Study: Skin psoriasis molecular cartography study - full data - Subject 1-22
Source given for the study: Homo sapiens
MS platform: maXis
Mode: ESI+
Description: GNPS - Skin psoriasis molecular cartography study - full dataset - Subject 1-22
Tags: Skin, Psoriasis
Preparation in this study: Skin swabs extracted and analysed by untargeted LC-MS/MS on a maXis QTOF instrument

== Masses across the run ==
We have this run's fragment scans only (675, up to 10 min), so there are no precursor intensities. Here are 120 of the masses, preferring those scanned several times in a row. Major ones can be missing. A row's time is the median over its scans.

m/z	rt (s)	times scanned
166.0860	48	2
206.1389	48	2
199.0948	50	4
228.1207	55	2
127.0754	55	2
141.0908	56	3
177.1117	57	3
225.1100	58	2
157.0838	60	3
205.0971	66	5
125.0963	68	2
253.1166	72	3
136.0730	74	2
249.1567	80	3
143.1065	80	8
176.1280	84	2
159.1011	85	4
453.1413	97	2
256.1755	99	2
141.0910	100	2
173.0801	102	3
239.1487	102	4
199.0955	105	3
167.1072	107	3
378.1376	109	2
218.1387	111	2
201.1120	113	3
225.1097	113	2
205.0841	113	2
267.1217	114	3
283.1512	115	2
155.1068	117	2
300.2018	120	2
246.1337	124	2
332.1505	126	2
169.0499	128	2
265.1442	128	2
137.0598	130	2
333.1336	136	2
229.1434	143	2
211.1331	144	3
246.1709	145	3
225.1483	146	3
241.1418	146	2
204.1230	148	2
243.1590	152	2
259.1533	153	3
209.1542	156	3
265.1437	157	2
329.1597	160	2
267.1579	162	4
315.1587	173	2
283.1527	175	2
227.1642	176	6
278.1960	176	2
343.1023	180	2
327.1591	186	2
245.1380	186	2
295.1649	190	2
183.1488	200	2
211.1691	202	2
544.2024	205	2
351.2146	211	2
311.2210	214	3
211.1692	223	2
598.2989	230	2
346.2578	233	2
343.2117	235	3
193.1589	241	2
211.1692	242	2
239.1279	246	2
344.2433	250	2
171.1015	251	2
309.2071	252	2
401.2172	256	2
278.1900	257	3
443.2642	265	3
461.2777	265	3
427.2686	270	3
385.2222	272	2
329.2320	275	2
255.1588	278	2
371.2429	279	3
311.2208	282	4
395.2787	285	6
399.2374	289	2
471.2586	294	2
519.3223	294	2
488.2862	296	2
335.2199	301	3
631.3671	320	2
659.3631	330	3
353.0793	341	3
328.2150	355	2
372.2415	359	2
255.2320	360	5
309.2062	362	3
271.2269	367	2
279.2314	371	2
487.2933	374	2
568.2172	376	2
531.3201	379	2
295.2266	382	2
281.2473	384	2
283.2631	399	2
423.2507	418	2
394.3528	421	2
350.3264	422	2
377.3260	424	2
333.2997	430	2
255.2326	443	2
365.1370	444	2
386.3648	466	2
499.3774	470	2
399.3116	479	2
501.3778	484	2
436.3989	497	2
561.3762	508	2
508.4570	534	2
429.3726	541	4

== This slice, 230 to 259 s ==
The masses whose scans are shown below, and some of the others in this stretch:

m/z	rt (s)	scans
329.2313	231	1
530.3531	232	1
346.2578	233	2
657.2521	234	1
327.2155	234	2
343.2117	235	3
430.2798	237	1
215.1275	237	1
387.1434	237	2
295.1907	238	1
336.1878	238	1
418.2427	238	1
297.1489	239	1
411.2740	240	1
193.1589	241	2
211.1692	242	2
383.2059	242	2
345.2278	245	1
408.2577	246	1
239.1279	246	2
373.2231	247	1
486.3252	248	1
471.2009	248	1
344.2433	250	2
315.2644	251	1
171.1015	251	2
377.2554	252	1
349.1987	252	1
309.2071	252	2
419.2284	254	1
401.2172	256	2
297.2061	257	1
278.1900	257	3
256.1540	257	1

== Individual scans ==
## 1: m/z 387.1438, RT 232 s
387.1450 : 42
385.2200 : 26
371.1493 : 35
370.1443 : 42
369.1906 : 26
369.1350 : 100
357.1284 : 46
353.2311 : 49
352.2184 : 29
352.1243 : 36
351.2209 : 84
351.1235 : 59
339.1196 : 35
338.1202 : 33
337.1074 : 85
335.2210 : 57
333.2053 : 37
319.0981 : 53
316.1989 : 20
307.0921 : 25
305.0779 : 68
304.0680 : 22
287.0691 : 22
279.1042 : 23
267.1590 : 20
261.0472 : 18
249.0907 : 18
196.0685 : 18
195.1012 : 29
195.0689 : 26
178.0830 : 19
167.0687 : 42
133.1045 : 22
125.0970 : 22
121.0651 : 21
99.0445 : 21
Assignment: Ion formula probably C21H23O7+.

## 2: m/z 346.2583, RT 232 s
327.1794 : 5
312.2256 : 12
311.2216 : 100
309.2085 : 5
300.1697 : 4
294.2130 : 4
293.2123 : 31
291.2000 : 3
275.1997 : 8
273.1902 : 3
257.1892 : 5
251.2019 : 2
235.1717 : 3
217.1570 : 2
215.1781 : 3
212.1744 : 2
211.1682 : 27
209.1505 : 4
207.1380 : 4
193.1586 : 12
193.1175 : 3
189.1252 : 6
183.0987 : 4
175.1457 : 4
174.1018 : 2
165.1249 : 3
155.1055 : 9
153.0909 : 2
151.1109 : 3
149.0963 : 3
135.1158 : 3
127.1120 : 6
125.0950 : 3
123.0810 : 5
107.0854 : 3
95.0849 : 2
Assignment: Ion C18H36NO5+, likely [M+NH4]+ of C18H32O5; structure open.
Peaks:
  123.0810 C8H11O+
  127.1120 C8H15O+
  155.1055 C9H15O2+ (C9H21NO3 lost)
  211.1682 C13H23O2+ (C5H13NO3 lost)
  257.1892 C18H25O+
  275.1997 C18H27O2+
  293.2123 C18H29O3+ (2 H2O + NH3 lost)
  311.2216 C18H31O4+ (H2O + NH3 lost)

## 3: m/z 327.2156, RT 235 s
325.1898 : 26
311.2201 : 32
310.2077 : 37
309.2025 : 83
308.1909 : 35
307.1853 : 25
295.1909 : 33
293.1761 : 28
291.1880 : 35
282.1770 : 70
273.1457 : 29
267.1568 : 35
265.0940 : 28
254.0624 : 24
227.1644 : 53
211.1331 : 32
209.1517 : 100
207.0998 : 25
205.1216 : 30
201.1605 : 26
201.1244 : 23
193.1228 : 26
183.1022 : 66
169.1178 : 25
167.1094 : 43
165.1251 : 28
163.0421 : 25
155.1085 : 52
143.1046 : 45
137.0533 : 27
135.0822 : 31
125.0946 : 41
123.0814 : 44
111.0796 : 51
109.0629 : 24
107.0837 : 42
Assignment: Ion formula probably C18H31O5+. Much of the strong signal is not assigned to this ion.

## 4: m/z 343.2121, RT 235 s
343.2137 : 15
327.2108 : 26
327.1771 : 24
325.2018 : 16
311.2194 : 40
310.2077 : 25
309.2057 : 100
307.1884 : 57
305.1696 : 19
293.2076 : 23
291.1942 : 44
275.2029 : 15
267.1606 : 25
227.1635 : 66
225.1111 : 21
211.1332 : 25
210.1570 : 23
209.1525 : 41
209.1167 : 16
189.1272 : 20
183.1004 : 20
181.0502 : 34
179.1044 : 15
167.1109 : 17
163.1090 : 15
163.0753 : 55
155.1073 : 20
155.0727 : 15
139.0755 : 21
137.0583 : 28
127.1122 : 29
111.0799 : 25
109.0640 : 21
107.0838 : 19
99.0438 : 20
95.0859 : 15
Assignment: Ion C18H31O6+, likely [M+H]+ of C18H30O6; structure open.
Peaks:
  95.0859 C7H11+
  99.0438 C5H7O2+
  109.0640 C7H9O+
  111.0799 C7H11O+
  127.1122 C8H15O+
  139.0755 C8H11O2+
  155.1073 C9H15O2+ (C9H16O4 lost)
  163.0753 C10H11O2+
  181.0502 C9H9O4+
  183.1004 C10H15O3+ (C8H16O3 lost)
  209.1167 C12H17O3+ (C6H14O3 lost)
  209.1525 C13H21O2+ (C5H10O4 lost)
  211.1332 C12H19O3+ (C6H12O3 lost)
  225.1111 C12H17O4+ (C6H14O2 lost)
  227.1635 C13H23O3+ (C5H8O3 lost)
  267.1606 C15H23O4+ (C3H8O2 lost)
  307.1884 C18H27O4+ (2 H2O lost)
  325.2018 C18H29O5+ (H2O lost)
  343.2137 precursor

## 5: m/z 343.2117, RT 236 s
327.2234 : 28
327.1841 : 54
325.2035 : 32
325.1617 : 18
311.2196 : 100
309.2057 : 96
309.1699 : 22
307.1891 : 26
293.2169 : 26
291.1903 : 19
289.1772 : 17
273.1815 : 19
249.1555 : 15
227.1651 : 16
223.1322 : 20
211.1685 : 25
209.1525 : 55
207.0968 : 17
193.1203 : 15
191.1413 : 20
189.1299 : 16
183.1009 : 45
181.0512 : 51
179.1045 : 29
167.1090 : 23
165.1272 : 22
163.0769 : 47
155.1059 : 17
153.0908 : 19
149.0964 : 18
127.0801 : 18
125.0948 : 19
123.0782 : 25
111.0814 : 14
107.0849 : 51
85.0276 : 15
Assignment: Ion formula probably C18H31O6+.

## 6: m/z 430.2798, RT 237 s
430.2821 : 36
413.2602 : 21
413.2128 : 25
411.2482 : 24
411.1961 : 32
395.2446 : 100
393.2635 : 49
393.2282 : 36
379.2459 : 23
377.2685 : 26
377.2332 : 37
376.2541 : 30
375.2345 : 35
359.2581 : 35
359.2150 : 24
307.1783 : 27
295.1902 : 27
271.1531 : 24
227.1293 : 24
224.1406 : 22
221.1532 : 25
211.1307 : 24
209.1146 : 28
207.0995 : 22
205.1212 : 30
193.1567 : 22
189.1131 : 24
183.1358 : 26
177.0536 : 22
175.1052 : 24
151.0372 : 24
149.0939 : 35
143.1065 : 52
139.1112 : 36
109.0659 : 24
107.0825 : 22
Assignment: Mass differences fit H2O + NH3 to 395.2446. Small ions: 109.0659 C7H9O+.

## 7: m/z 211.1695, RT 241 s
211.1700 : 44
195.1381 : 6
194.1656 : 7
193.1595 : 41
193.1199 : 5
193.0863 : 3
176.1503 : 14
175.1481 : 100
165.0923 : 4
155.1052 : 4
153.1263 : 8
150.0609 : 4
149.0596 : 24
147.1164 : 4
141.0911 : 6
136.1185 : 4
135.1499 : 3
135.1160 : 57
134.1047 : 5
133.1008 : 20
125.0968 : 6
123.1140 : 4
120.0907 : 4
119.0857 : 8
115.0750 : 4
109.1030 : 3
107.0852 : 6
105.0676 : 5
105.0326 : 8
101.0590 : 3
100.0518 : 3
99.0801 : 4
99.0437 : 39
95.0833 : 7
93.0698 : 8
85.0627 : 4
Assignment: Ion C13H23O2+, likely [M+H]+ of C13H22O2; structure open.
Peaks:
  93.0698 C7H9+ (C6H14O2 lost)
  99.0437 C5H7O2+ (C8H16 lost)
  107.0852 C8H11+ (C5H12O2 lost)
  125.0968 C8H13O+ (C5H10O lost)
  133.1008 C10H13+
  135.1160 C10H15+ (C3H8O2 lost)
  141.0911 C8H13O2+ (C5H10 lost)
  153.1263 C10H17O+ (C3H6O lost)
  175.1481 C13H19+ (2 H2O lost)
  193.1595 C13H21O+ (H2O lost)
  195.1381 C12H19O2+ (CH4 lost)
  211.1700 precursor

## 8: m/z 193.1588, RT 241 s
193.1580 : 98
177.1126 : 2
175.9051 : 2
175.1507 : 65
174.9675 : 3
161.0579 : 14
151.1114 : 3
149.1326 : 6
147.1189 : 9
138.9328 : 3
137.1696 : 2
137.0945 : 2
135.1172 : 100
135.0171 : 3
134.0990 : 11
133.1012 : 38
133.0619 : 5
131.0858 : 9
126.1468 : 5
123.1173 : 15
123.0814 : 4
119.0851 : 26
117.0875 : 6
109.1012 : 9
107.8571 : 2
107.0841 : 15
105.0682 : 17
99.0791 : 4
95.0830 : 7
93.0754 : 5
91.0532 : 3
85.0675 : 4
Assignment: Appears at about the same time as scan 7, and together they fit one molecule, C13H22O2, as [M+H]+ there and [M+H-H2O]+ here. That would make the ion C13H21O+.
Peaks:
  109.1012 C8H13+ (C5H8O lost)
  119.0851 C9H11+ (C4H10O lost)
  123.0814 C8H11O+ (C5H10 lost)
  123.1173 C9H15+ (C4H6O lost)
  131.0858 C10H11+
  133.1012 C10H13+ (C3H8O lost)
  135.1172 C10H15+ (C3H6O lost)
  149.1326 C11H17+ (C2H4O lost)
  193.1580 precursor
Candidates for C13H20O [M+H]+, with the chance of each:
  0.08 1-(3-methyl-6-prop-1-en-2-ylcyclohex-2-en-1-yl)propan-2-one, C=C(C)C1CCC(C)=CC1CC(C)=O
  0.07 CC(=O)CCC1=C(C)C=CCC1(C)C
  0.85 other

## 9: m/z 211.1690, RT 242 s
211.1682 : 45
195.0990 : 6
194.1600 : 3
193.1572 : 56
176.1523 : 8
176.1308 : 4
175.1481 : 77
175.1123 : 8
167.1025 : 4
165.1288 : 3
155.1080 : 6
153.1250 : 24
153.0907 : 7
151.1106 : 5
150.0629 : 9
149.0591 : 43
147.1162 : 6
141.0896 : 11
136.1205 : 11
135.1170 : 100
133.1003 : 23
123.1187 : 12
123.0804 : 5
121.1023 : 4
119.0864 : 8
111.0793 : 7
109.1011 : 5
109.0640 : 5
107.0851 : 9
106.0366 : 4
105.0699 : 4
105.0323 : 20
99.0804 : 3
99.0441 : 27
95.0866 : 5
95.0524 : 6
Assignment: Ion C13H23O2+, likely [M+H]+ of C13H22O2; structure open.
Peaks:
  95.0866 C7H11+ (C6H12O2 lost)
  99.0441 C5H7O2+ (C8H16 lost)
  107.0851 C8H11+ (C5H12O2 lost)
  109.0640 C7H9O+ (C6H14O lost)
  109.1011 C8H13+ (C5H10O2 lost)
  111.0793 C7H11O+ (C6H12O lost)
  121.1023 C9H13+ (C4H10O2 lost)
  123.0804 C8H11O+ (C5H12O lost)
  133.1003 C10H13+
  135.1170 C10H15+ (C3H8O2 lost)
  147.1162 C11H15+
  151.1106 C10H15O+ (C3H8O lost)
  153.0907 C9H13O2+ (C4H10 lost)
  175.1481 C13H19+ (2 H2O lost)
  193.1572 C13H21O+ (H2O lost)
  211.1682 precursor

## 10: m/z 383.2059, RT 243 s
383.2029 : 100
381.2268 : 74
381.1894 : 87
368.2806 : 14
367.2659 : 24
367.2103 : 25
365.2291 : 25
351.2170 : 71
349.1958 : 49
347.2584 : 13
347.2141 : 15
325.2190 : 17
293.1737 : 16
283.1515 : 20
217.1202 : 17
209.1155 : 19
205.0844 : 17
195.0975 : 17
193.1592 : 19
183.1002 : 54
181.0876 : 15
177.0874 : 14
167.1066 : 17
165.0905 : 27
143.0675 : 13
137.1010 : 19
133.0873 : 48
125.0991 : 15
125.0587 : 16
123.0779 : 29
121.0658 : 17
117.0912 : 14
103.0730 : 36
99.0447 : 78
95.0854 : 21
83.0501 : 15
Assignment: Small ions: 121.0658 C8H9O+, 99.0447 C5H7O2+, 95.0854 C7H11+, 83.0501 C5H7O+.

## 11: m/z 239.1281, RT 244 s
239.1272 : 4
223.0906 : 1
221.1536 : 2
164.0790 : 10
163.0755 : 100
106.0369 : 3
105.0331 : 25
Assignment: Ion C13H19O4+, likely [M+H]+ of C13H18O4; structure open.
Peaks:
  105.0331 C7H5O+ (C6H14O3 lost)
  163.0755 C10H11O2+ (C3H8O2 lost)
  239.1272 precursor

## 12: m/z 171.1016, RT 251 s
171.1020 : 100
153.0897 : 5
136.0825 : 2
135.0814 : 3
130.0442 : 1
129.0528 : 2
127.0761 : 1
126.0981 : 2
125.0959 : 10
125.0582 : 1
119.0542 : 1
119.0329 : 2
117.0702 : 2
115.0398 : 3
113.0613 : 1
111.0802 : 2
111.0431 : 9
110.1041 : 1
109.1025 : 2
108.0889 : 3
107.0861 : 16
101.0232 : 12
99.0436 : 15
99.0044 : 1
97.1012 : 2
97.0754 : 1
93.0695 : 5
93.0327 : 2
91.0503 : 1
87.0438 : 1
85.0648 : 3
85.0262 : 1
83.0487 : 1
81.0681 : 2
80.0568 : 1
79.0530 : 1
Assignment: Composition C9H15O3+; not identified further.
Peaks:
  79.0530 C6H7+ (C3H8O3 lost)
  83.0487 C5H7O+ (C4H8O2 lost)
  85.0648 C5H9O+ (C4H6O2 lost)
  87.0438 C4H7O2+ (C5H8O lost)
  93.0327 C6H5O+
  93.0695 C7H9+ (C2H6O3 lost)
  97.1012 C7H13+ (C2H2O3 lost)
  99.0436 C5H7O2+ (C4H8O lost)
  101.0232 C4H5O3+ (C5H10 lost)
  107.0861 C8H11+ (CH2O2 + H2O lost)
  111.0431 C6H7O2+ (C3H8O lost)
  111.0802 C7H11O+ (C2H4O2 lost)
  115.0398 C5H7O3+ (C4H8 lost)
  117.0702 C9H9+ (3 H2O lost)
  125.0959 C8H13O+ (CH2O2 lost)
  127.0761 C7H11O2+ (C2H4O lost)
  135.0814 C9H11O+ (2 H2O lost)
  153.0897 C9H13O2+ (H2O lost)
  171.1020 precursor

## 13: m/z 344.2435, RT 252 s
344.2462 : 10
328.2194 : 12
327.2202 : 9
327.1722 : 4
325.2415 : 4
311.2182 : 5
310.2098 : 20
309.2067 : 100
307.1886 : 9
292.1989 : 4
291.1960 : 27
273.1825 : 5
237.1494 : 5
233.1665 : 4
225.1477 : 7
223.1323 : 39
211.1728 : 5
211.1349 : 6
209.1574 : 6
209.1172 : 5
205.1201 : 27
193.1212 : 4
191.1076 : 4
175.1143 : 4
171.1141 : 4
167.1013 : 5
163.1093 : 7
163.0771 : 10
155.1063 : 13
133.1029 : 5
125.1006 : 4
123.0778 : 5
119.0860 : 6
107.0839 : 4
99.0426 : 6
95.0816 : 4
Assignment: Ion formula probably C18H34NO5+.
Peaks:
  119.0860 C9H11+
  155.1063 C9H15O2+ (C9H19NO3 lost)
  225.1477 C13H21O3+ (C5H13NO2 lost)
  273.1825 C18H25O2+
  291.1960 C18H27O3+ (2 H2O + NH3 lost)
  309.2067 C18H29O4+ (H2O + NH3 lost)
  344.2462 precursor

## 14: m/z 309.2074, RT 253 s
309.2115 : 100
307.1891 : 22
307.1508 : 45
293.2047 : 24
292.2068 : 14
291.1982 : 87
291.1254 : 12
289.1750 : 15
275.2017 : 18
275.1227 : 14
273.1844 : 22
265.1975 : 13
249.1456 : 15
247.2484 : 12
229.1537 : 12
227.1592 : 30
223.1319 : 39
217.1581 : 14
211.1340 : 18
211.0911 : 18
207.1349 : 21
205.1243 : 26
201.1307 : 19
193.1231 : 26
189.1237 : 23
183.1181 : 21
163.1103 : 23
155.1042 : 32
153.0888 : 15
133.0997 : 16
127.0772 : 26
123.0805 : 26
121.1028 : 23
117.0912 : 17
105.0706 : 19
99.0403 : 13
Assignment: Mass differences fit H2O to 291.1982. Small ions: 105.0706 C8H9+.

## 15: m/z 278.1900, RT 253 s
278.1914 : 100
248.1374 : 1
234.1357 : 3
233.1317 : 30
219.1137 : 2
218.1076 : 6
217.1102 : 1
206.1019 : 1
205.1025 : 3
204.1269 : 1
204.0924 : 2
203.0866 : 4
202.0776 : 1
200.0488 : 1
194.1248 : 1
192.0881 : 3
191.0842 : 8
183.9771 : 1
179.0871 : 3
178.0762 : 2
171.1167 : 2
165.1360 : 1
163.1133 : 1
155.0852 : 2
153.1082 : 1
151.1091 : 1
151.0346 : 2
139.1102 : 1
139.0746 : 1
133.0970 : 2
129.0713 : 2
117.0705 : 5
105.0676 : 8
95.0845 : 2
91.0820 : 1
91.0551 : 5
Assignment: Composition C20H24N+; not identified further.
Peaks:
  91.0551 C7H7+ (C13H17N lost)
  95.0845 C7H11+ (C13H13N lost)
  117.0705 C9H9+ (C11H15N lost)
  155.0852 C12H11+ (C8H13N lost)
  171.1167 C13H15+ (C7H9N lost)
  191.0842 C15H11+ (C5H13N lost)
  205.1025 C16H13+ (C4H11N lost)
  218.1076 C17H14+•
  233.1317 C18H17+ (C2H7N lost)
  278.1914 precursor

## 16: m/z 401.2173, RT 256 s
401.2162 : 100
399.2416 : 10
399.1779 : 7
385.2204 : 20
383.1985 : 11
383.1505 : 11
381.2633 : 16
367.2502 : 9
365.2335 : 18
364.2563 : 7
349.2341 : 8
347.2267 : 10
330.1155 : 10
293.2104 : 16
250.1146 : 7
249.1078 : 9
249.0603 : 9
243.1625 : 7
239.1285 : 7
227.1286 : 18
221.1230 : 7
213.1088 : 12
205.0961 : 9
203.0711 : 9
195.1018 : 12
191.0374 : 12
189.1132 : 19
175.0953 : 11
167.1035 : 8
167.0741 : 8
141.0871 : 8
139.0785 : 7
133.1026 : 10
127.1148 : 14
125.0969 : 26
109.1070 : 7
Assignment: Ion formula probably C20H33O8+. This scan alone may not settle the call.

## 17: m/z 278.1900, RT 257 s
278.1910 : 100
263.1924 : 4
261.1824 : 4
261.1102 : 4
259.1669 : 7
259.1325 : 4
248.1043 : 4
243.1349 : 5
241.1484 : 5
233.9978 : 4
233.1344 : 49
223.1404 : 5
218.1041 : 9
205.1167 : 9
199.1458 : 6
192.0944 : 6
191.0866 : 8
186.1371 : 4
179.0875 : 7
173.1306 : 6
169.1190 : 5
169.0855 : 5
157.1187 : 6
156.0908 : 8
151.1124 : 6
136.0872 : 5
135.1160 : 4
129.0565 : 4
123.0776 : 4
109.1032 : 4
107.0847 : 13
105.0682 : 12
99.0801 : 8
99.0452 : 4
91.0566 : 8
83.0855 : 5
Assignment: Composition C20H24N+; not identified further. This scan alone may not settle the call.

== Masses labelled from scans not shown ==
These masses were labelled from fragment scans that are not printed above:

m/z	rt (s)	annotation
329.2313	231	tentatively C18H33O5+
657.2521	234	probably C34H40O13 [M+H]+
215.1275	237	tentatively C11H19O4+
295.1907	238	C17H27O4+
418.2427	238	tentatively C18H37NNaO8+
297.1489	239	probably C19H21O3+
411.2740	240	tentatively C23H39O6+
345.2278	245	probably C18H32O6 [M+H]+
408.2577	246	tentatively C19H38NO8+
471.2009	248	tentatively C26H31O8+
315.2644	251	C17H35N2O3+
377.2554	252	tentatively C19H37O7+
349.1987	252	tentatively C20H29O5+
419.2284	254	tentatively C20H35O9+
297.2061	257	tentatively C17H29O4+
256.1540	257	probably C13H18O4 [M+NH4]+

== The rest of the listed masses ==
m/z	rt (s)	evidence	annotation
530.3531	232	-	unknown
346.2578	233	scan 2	probably C18H32O5 [M+NH4]+
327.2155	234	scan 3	tentatively C18H31O5+ (the spectrum may be mixed)
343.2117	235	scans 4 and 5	probably C18H30O6 [M+H]+
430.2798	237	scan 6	unknown
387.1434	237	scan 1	tentatively C21H23O7+
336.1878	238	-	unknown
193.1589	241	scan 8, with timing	probably [M+H-H2O]+ of the molecule that gives 211.1692 (C13H22O2)
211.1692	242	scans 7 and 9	probably C13H22O2 [M+H]+
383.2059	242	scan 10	unknown
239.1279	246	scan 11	probably C13H18O4 [M+H]+
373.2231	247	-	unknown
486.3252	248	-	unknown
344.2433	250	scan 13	tentatively C18H34NO5+
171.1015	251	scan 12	C9H15O3+
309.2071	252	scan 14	unknown
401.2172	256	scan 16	tentatively C20H33O8+
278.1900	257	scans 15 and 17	C20H24N+

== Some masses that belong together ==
- At 242 s, 2 masses probably come from one molecule, C13H22O2: 211.1692 [M+H]+ and 193.1589 [M+H-H2O]+.